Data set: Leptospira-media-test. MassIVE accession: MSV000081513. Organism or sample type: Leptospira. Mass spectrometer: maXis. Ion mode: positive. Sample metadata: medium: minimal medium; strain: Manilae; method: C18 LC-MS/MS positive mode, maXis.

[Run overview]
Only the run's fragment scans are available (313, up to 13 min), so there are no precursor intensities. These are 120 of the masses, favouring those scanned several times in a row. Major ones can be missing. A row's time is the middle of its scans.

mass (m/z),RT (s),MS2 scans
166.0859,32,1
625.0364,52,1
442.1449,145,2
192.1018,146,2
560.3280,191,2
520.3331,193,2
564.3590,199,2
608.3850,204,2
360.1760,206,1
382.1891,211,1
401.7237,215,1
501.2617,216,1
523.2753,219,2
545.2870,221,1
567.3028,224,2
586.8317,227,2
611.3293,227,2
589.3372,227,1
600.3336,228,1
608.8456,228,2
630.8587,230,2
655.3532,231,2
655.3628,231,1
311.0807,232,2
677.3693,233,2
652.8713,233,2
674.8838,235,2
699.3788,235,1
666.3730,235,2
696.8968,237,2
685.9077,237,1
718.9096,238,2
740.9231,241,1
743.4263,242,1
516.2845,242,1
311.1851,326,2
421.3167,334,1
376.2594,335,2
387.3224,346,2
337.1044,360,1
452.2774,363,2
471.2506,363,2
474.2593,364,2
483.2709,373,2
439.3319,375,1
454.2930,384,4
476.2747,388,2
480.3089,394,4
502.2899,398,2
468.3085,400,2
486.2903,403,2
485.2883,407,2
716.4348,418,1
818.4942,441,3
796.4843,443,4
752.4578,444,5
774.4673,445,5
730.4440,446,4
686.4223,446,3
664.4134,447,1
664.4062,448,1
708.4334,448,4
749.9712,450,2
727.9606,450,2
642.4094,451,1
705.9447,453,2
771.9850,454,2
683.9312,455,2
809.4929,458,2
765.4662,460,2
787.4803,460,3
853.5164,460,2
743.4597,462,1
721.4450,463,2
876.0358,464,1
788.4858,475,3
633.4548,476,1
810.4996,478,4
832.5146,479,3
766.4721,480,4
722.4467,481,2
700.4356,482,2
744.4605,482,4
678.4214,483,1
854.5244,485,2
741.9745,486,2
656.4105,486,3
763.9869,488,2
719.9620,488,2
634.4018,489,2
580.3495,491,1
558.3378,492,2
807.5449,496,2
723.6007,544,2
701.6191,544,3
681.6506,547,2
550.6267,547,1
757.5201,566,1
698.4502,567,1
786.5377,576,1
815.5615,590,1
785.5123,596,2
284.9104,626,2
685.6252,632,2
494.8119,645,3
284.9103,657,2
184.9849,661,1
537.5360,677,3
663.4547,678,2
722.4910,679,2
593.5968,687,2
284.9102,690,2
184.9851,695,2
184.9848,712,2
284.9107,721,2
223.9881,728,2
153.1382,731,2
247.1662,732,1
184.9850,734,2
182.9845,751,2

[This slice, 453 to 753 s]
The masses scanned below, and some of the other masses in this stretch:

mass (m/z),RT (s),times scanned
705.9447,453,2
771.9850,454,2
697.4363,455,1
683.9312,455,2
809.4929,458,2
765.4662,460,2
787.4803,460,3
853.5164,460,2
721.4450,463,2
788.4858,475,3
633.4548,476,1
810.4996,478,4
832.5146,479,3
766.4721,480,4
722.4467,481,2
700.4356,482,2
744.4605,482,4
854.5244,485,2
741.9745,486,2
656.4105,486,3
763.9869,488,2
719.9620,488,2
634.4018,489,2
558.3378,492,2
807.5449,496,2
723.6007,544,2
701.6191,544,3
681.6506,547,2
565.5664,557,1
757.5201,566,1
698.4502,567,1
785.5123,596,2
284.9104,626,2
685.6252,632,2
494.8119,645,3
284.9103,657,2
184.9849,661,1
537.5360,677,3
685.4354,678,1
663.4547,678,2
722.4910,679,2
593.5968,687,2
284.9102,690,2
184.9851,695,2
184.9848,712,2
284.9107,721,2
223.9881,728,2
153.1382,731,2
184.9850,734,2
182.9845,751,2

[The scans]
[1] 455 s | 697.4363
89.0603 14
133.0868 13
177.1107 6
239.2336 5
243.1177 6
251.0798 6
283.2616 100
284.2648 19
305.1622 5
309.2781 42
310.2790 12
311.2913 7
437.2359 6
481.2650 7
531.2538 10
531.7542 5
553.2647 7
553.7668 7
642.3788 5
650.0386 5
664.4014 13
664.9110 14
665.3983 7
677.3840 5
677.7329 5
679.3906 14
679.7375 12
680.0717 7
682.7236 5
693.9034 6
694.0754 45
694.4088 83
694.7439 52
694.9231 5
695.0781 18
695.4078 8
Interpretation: Low-mass fragments fit 89.0603 C4H9O2+.

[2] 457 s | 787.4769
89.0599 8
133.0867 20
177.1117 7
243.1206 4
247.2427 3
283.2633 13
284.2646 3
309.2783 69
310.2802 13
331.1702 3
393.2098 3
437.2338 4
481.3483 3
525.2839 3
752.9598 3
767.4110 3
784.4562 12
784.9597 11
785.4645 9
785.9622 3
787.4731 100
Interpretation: Low-mass fragments fit 89.0599 C4H9O2+.

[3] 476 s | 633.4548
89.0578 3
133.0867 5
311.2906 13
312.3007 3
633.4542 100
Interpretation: Best ion formula, uncertain: C34H65O10+. A better scan would help confirm this.

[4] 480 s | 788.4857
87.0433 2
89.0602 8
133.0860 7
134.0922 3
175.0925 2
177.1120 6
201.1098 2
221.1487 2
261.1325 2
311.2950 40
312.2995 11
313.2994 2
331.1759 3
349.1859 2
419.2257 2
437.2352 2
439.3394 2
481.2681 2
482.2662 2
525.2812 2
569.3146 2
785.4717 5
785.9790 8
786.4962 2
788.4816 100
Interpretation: Low-mass fragments fit 89.0602 C4H9O2+.

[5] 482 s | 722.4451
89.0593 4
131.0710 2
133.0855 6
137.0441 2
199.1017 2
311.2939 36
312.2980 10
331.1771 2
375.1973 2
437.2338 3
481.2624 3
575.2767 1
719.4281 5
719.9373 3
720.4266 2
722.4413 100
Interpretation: Low-mass fragments fit 131.0710 C6H11O3+, 89.0593 C4H9O2+.

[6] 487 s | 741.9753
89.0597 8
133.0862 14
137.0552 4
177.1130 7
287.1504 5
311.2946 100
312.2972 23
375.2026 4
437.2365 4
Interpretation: Low-mass fragments fit 89.0597 C4H9O2+.

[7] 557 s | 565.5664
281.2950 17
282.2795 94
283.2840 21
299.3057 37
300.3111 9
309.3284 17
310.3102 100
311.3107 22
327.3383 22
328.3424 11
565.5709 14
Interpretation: [M+H]+ of C36H72N2O2; probably N-[2-(hexadecanoylamino)ethyl]octadecanamide, CCCCCCCCCCCCCCCCCC(=O)NCCNC(=O)CCCCCCCCCCCCCCC or a near isomer. Likely class: Fatty Acyls.
Peak assignments:
- 565.5709 C36H73N2O2+ (precursor)
- 327.3383 C20H43N2O+
- 310.3102 C20H40NO+
- 299.3057 C18H39N2O+
- 282.2795 C18H36NO+
- 281.2950 C18H37N2+

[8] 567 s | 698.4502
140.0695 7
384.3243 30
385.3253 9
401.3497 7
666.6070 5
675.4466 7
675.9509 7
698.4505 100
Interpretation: Likely siloxane background ion. A better scan would help confirm this.

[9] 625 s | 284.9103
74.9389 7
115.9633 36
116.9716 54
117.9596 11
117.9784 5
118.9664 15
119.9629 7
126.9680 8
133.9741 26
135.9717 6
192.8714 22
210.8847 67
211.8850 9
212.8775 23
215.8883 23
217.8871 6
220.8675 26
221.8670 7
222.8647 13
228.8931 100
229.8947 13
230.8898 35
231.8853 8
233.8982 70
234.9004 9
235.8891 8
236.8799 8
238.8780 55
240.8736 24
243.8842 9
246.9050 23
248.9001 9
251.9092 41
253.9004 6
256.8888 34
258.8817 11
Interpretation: Likely inorganic or metal-containing ion.

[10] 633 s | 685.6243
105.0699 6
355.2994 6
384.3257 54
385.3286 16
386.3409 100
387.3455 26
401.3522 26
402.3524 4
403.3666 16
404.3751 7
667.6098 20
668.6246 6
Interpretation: Best ion formula, uncertain: C44H81N2O3+.
Peak assignments:
- 667.6098 C44H79N2O2+ (H2O lost)
- 403.3666 C26H47N2O+
- 401.3522 C26H45N2O+
- 386.3409 C26H44NO+
- 384.3257 C26H42NO+
- 355.2994 C25H39O+
- 105.0699 C8H9+
Chance of each structure for C44H80N2O3 [M+H]+:
- CCCCCCCCCCCCCCCCCC(=O)NCc1cccc(CNC(=O)CCCCCCCCCCC(O)CCCCCC)c1: 26%
- other: 74%

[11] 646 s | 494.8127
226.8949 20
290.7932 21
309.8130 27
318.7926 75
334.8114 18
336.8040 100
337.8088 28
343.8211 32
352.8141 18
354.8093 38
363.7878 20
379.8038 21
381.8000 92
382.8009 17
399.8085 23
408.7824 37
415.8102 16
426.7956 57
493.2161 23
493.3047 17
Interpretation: Likely inorganic or metal-containing ion.

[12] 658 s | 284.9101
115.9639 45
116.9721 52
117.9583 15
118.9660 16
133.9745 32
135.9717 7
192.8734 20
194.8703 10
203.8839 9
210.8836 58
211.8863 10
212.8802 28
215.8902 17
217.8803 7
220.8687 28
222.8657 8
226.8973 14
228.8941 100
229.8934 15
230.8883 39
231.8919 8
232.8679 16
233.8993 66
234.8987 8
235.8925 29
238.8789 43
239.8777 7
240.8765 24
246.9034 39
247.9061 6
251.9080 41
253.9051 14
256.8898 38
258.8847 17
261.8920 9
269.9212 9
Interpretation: Likely inorganic or metal-containing ion.

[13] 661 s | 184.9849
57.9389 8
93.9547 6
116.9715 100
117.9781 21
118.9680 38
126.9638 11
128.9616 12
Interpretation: Likely inorganic or metal-containing ion.

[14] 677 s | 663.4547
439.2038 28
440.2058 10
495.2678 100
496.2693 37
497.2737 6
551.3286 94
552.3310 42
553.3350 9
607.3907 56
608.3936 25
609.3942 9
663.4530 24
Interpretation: Putatively Tris(2,4-di-tert-butylphenyl)phosphate (C42H63O4P, [M+H]+): CC(C)(C)c1ccc(OP(=O)(Oc2ccc(C(C)(C)C)cc2C(C)(C)C)Oc2ccc(C(C)(C)C)cc2C(C)(C)C)c(C(C)(C)C)c1. Class: Organic acids and derivatives / Organic phosphoric acids and derivatives.
Peak assignments:
- 663.4530 C42H64O4P+ (precursor)
- 607.3907 C38H56O4P+ (C4H8 lost)
- 551.3286 C34H48O4P+ (C8H16 lost)
- 495.2678 C30H40O4P+ (C12H24 lost)
- 439.2038 C26H32O4P+

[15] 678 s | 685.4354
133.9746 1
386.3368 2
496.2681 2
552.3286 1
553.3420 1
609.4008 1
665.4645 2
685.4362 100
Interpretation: Comes out with scan 14, and together they fit one molecule, C42H63O4P, as [M+H]+ there and [M+Na]+ here. So this ion is probably C42H63NaO4P+.
Peak assignments:
- 685.4362 C42H63NaO4P+ (precursor)
- 609.4008 C36H59NaO4P+ (C6H4 lost)
- 496.2681 C28H42NaO4P+•

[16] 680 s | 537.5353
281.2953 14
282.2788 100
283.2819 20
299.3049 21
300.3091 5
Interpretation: [M+H]+ of C34H68N2O2; a weak lead is N-[2-(hexadecanoylamino)ethyl]hexadecanamide, CCCCCCCCCCCCCCCC(=O)NCCNC(=O)CCCCCCCCCCCCCCC or something close to it. Likely class: Fatty Acyls.
Peak assignments:
- 299.3049 C18H39N2O+
- 282.2788 C18H36NO+
- 281.2953 C18H37N2+

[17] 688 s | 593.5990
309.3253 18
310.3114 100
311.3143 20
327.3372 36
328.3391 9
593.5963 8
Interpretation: [M+H]+ of C38H76N2O2; probably CCCCCCCCCCCCCCCCCC(=O)NCCNC(=O)CCCCCCCCCCCCCCCCC or a near isomer. Likely class: Fatty Acyls.
Peak assignments:
- 593.5963 C38H77N2O2+ (precursor)
- 327.3372 C20H43N2O+
- 310.3114 C20H40NO+
- 309.3253 C20H41N2+

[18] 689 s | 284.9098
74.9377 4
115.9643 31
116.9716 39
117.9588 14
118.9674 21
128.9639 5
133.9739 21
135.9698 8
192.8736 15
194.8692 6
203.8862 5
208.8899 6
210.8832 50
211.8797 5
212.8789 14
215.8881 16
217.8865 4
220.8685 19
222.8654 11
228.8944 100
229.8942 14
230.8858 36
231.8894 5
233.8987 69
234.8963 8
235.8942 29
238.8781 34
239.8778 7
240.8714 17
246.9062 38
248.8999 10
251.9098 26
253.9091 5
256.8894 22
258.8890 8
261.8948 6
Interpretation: Likely inorganic or metal-containing ion.

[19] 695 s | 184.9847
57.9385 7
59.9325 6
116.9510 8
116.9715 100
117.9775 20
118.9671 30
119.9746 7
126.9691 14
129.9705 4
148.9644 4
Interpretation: Likely inorganic or metal-containing ion.

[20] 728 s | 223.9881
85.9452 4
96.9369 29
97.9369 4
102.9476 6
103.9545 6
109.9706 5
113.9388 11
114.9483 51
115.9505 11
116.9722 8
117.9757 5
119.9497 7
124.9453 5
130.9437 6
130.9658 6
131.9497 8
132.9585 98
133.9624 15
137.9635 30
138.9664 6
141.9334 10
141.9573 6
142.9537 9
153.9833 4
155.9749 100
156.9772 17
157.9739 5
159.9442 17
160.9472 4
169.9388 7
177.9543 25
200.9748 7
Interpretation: Likely inorganic or metal-containing ion.

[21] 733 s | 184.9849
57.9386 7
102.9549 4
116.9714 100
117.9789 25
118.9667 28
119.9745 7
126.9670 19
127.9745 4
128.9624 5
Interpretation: Likely inorganic or metal-containing ion.

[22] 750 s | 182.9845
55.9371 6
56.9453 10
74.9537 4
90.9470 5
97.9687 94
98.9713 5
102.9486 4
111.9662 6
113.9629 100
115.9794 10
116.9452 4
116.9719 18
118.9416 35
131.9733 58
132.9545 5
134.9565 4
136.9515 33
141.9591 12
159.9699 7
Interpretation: Likely inorganic or metal-containing ion.

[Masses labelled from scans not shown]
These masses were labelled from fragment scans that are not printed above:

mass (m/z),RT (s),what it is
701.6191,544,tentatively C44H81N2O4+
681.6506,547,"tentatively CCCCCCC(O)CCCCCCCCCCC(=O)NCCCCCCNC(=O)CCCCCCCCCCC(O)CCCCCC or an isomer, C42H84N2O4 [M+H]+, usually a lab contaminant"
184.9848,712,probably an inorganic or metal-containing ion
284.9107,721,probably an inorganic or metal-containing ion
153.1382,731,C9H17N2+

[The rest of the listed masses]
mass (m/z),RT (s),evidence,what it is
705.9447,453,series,"probably a PEG-type polymer or detergent, in a series with steps of C2H4O"
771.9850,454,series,"probably a PEG-type polymer or detergent, in a series with steps of C2H4O"
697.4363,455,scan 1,unlabelled
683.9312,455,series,"probably a PEG-type polymer or detergent, in a series with steps of C2H4O"
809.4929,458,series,"probably a PEG-type polymer or detergent, in a series with steps of C2H4O"
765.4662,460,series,"probably a PEG-type polymer or detergent, in a series with steps of C2H4O"
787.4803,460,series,"probably a PEG-type polymer or detergent, in a series with steps of C2H4O"
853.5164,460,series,"probably a PEG-type polymer or detergent, in a series with steps of C2H4O"
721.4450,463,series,"probably a PEG-type polymer or detergent, in a series with steps of C2H4O"
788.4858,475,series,"probably a PEG-type polymer or detergent, in a series with steps of C2H4O"
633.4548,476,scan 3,tentatively C34H65O10+
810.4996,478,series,"probably a PEG-type polymer or detergent, in a series with steps of C2H4O"
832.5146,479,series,"probably a PEG-type polymer or detergent, in a series with steps of C2H4O"
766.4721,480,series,"probably a PEG-type polymer or detergent, in a series with steps of C2H4O"
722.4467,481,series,"probably a PEG-type polymer or detergent, in a series with steps of C2H4O"
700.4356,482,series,"probably a PEG-type polymer or detergent, in a series with steps of C2H4O"
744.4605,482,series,"probably a PEG-type polymer or detergent, in a series with steps of C2H4O"
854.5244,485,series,"probably a PEG-type polymer or detergent, in a series with steps of C2H4O"
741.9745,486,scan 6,unlabelled
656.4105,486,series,"probably a PEG-type polymer or detergent, in a series with steps of C2H4O"
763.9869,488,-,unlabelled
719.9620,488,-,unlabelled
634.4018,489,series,"probably a PEG-type polymer or detergent, in a series with steps of C2H4O"
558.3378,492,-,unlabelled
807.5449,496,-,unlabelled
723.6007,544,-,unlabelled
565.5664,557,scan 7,"likely N-[2-(hexadecanoylamino)ethyl]octadecanamide or an isomer, C36H72N2O2 [M+H]+, usually a lab contaminant"
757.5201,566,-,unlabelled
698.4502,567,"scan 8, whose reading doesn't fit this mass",unlabelled
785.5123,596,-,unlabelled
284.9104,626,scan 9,probably an inorganic or metal-containing ion
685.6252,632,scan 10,tentatively C44H81N2O3+
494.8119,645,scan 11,probably an inorganic or metal-containing ion
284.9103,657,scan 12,probably an inorganic or metal-containing ion
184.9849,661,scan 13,probably an inorganic or metal-containing ion
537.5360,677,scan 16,"tentatively N-[2-(hexadecanoylamino)ethyl]hexadecanamide or an isomer, C34H68N2O2 [M+H]+, usually a lab contaminant"
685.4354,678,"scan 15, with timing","probably [M+Na]+ of the molecule that gives 663.4547 (putatively Tris(2,4-di-tert-butylphenyl)phosphate), usually a lab contaminant"
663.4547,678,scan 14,"putatively Tris(2,4-di-tert-butylphenyl)phosphate, C42H63O4P [M+H]+, usually a lab contaminant"
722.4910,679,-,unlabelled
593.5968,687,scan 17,"likely CCCCCCCCCCCCCCCCCC(=O)NCCNC(=O)CCCCCCCCCCCCCCCCC or an isomer, C38H76N2O2 [M+H]+, usually a lab contaminant"
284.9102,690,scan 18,probably an inorganic or metal-containing ion
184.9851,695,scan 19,probably an inorganic or metal-containing ion
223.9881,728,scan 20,probably an inorganic or metal-containing ion
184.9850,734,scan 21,probably an inorganic or metal-containing ion
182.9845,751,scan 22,probably an inorganic or metal-containing ion

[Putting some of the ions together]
- At 678 s, 2 masses probably come from one molecule, putatively Tris(2,4-di-tert-butylphenyl)phosphate (C42H63O4P), usually a lab contaminant: 663.4547 [M+H]+ and 685.4354 [M+Na]+.